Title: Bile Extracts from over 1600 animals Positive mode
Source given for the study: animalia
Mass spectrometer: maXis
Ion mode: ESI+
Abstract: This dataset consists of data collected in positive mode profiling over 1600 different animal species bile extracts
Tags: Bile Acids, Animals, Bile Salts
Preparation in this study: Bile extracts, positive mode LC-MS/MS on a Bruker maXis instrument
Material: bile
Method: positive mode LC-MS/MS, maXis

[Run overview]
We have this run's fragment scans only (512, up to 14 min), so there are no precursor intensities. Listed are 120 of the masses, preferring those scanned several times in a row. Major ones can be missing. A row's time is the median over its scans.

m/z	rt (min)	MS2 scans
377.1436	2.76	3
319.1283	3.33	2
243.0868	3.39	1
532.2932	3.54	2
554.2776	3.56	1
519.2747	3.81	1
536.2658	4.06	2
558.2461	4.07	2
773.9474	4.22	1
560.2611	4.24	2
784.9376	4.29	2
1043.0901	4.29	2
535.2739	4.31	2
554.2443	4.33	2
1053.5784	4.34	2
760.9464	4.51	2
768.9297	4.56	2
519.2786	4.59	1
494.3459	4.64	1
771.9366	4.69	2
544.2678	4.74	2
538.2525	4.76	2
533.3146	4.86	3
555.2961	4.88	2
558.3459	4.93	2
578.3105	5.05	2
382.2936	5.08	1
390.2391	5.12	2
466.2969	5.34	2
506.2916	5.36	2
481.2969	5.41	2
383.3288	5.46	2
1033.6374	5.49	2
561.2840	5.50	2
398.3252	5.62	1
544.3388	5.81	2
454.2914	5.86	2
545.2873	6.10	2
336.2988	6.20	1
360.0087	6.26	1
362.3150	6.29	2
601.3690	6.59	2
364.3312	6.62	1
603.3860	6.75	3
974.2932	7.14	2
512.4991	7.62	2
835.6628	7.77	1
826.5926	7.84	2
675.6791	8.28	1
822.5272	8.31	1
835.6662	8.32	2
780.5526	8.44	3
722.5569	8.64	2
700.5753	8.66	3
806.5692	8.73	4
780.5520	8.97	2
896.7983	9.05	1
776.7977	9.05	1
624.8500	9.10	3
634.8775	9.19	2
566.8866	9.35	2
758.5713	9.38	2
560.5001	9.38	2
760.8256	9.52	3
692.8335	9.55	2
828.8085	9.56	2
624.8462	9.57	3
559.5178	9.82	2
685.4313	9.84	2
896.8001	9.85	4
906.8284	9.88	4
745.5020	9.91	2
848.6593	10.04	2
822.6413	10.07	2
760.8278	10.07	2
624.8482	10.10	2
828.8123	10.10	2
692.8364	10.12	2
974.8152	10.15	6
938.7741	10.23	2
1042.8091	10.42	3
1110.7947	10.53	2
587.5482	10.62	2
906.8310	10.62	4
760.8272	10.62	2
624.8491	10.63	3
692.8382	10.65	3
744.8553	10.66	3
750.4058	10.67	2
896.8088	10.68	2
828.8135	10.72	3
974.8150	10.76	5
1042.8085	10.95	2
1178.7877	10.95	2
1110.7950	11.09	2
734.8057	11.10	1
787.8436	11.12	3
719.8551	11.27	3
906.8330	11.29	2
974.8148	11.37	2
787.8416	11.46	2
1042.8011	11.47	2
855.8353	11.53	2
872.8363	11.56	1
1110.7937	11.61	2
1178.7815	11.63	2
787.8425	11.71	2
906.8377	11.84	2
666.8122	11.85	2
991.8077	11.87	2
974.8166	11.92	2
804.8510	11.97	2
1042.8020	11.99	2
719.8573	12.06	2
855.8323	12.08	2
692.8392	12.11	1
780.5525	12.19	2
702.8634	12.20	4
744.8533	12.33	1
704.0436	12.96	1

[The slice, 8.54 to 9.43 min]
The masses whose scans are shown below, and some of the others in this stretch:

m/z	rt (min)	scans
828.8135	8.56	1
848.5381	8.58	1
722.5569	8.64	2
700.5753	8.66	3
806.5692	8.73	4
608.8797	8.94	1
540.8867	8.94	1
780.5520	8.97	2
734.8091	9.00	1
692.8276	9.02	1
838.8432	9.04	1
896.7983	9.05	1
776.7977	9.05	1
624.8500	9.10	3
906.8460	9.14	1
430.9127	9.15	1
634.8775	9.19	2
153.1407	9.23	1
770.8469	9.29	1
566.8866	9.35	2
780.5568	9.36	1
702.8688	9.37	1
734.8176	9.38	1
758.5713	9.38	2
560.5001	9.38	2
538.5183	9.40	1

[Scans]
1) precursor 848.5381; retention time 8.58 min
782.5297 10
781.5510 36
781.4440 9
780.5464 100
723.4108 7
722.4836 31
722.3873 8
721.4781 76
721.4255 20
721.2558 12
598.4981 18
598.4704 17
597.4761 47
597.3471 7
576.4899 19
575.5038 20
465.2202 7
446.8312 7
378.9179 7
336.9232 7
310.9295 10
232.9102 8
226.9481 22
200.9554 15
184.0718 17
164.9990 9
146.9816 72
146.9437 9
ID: Tentative composition C45H80NNaO10P+. Another ion of the same compound would help confirm this.
Peaks:
721.4255 C37H65NNaO9P+•
200.9554 C4H3NaO6P+
146.9816 C2H5NaO4P+

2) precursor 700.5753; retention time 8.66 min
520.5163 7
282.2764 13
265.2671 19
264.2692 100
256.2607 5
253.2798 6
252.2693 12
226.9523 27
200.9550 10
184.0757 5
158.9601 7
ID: A weak lead: HexCer 34:1;O2, C40H77NO8, [M+H]+. A better scan would help confirm this.
Peaks:
264.2692 C18H34N+
252.2693 C17H34N+
184.0757 C12H10NO+

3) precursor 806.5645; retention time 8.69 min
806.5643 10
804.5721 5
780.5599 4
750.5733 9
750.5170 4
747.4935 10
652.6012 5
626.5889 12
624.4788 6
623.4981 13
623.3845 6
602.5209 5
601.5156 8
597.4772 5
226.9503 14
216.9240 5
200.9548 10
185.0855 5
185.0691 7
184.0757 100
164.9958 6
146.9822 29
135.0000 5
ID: Ion C46H81NO8P+, likely [M+H]+ of C46H80NO8P; structure open. Class: Glycerophospholipids.
Peaks:
806.5643 C46H81NO8P+ precursor
780.5599 C44H79NO8P+
747.4935 C43H72O8P+
626.5889 C42H76NO2+
184.0757 C12H10NO+
164.9958 C4H6O5P+

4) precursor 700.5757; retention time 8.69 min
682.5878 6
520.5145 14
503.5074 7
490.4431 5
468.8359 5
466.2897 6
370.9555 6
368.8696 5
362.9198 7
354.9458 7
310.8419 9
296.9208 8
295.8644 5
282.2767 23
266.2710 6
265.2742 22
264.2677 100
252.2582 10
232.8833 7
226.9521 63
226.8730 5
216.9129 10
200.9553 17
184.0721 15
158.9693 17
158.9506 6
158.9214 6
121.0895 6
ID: Ion C40H78NO8+, likely [M+H]+ of C40H77NO8; structure open.

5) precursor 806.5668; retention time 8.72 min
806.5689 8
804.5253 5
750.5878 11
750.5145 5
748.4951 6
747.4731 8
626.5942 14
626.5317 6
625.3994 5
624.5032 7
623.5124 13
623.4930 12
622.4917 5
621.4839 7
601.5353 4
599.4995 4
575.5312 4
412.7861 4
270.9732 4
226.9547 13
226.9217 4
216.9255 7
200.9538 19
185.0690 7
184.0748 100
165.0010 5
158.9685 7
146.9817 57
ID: Ion C46H81NO8P+, likely [M+H]+ of C46H80NO8P; structure open.
Peaks:
806.5689 C46H81NO8P+ precursor
748.4951 C42H71NO8P+
621.4839 C34H70O7P+
158.9685 CH4O7P+

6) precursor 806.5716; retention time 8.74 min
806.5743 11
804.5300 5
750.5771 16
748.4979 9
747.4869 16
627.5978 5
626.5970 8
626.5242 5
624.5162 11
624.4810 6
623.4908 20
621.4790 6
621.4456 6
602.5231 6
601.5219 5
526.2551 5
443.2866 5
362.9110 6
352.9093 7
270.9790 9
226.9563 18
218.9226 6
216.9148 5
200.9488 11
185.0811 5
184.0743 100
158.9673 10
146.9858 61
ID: Probably PC 38:6, C46H80NO8P, as [M+H]+.
Peaks:
806.5743 C46H81NO8P+ precursor
750.5771 C44H81NO6P+
626.5242 C37H73NO4P+
621.4456 C33H66O8P+
601.5219 C39H69O4+
526.2551 C26H41NO8P+
185.0811 C9H13O4+
184.0743 C5H15NO4P+

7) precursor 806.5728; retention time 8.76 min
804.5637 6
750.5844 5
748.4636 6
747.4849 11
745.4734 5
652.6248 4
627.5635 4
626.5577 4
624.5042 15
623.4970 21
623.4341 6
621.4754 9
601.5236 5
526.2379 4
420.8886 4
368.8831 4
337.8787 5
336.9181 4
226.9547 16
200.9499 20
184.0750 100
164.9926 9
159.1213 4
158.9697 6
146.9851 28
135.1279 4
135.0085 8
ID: Probably PC 38:6, C46H80NO8P, as [M+H]+. A better scan would help confirm this.
Peaks:
184.0750 C12H10NO+
158.9697 CH4O7P+
146.9851 C4H4O4P+

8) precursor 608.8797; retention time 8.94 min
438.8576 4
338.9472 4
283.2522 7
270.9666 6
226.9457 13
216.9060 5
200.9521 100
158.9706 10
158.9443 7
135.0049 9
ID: Likely inorganic or metal-containing ion.

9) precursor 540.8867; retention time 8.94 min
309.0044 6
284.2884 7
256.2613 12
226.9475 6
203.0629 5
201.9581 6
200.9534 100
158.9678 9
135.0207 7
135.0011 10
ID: Likely inorganic or metal-containing ion.

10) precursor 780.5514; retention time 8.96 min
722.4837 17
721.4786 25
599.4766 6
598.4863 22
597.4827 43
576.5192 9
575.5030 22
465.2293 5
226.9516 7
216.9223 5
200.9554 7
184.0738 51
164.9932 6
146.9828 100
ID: Tentative composition C44H79NO8P+. Class: Glycerophospholipids.
Peaks:
721.4786 C41H70O8P+
598.4863 C38H64NO4+
575.5030 C37H67O4+
184.0738 C5H15NO4P+

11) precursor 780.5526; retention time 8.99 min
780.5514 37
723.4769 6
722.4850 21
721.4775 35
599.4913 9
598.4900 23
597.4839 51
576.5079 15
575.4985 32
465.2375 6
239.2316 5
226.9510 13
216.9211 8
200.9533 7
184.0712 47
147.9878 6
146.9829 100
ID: A weak lead: PC 34:2, C42H80NO8P, [M+Na]+.
Peaks:
780.5514 C42H80NNaO8P+ precursor
722.4850 C39H72NaO8P+•
721.4775 C39H71NaO8P+
465.2375 C23H39NaO6P+
146.9829 C2H5NaO4P+

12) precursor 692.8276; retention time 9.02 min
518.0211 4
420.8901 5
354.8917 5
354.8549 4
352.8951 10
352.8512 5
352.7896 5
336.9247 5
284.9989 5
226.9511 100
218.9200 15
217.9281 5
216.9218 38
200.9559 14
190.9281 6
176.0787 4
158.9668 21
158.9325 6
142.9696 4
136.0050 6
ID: Likely inorganic or metal-containing ion.

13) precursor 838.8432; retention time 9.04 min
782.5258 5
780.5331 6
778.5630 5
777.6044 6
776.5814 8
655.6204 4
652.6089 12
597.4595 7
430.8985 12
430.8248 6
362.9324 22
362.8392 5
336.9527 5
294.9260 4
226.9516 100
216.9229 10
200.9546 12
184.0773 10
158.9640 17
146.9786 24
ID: Likely salt cluster ion. A better scan would help confirm this.

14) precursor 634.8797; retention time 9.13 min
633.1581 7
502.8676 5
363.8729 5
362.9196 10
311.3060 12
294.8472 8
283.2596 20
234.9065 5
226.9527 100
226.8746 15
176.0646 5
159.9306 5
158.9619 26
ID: Likely salt cluster ion.

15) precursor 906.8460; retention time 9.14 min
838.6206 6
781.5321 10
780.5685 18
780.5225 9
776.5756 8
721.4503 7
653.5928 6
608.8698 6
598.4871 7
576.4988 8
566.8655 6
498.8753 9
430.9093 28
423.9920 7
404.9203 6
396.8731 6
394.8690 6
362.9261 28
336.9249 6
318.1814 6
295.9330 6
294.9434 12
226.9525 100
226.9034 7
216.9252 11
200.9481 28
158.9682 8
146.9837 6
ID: Tentative composition C57H112NO6+. Some main peaks are unassigned, so the spectrum may be mixed.

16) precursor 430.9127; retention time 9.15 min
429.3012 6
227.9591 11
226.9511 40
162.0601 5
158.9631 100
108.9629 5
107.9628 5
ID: Likely salt cluster ion.

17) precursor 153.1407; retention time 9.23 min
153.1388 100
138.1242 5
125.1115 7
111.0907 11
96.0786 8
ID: Ion formula C9H17N2+; adduct and structure open.

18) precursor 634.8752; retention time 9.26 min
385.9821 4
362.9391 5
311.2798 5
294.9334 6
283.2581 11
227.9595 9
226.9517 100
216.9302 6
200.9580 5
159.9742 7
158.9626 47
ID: Likely salt cluster ion.

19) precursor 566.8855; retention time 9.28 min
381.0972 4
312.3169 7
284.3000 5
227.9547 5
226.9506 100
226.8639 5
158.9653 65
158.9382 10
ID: Likely salt cluster ion.

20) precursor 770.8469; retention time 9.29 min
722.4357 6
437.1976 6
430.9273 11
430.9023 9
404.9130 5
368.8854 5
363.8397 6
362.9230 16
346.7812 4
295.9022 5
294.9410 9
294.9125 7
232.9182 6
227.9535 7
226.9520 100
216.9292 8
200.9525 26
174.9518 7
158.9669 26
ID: Likely salt cluster ion.

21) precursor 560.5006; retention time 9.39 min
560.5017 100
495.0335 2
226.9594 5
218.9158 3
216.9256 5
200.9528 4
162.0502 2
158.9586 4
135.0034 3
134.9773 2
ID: Likely inorganic or metal-containing ion.

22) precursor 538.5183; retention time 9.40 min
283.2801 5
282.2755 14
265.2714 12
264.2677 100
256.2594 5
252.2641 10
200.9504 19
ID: C34H67NO3, seen as [M+H]+: Cer 18:1;O2/16:0. Double-bond positions are not determined. (ceramide).
Peaks:
264.2677 C18H34N+

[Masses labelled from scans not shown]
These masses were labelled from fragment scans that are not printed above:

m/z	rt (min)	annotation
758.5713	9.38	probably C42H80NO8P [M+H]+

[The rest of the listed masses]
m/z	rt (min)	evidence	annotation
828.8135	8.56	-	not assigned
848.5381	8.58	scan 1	tentatively C45H80NNaO10P+
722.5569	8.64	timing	probably [M+Na]+ of the molecule that gives 700.5753 (tentatively HexCer 34:1;O2)
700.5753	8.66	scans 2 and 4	tentatively HexCer 34:1;O2, C40H77NO8 [M+H]+
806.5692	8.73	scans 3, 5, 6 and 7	likely PC 38:6, C46H80NO8P [M+H]+
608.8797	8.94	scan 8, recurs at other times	probably an inorganic or metal-containing ion (perhaps background, or a peak's tail)
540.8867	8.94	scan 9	probably an inorganic or metal-containing ion
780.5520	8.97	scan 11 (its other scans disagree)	tentatively PC 34:2, C42H80NO8P [M+Na]+
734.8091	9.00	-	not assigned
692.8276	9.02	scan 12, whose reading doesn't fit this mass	not assigned
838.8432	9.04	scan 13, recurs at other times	probably a salt cluster ion (perhaps background, or a peak's tail)
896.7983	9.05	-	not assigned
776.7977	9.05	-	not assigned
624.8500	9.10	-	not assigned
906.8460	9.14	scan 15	tentatively C57H112NO6+ (the spectrum may be mixed)
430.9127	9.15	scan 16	probably a salt cluster ion
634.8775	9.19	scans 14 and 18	probably a salt cluster ion
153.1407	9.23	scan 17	probably C9H17N2+
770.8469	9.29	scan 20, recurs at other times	probably a salt cluster ion (perhaps background, or a peak's tail)
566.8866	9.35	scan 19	probably a salt cluster ion
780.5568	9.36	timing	probably [M+Na]+ of the molecule that gives 758.5713 (C42H80NO8P)
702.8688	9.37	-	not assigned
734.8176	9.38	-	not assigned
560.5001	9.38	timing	probably [M+Na]+ of the molecule that gives 538.5183 (putatively Cer 18:1;O2/16:0)
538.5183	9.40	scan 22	putatively Cer 18:1;O2/16:0, C34H67NO3 [M+H]+

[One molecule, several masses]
- At 8.66 min, 2 masses probably come from one molecule, tentatively HexCer 34:1;O2 (C40H77NO8): 700.5753 [M+H]+ and 722.5569 [M+Na]+.
- At 9.38 min, 2 masses probably come from one molecule, C42H80NO8P: 758.5713 [M+H]+ and 780.5568 [M+Na]+.
- At 9.40 min, 2 masses probably come from one molecule, putatively Cer 18:1;O2/16:0 (C34H67NO3): 538.5183 [M+H]+ and 560.5001 [M+Na]+.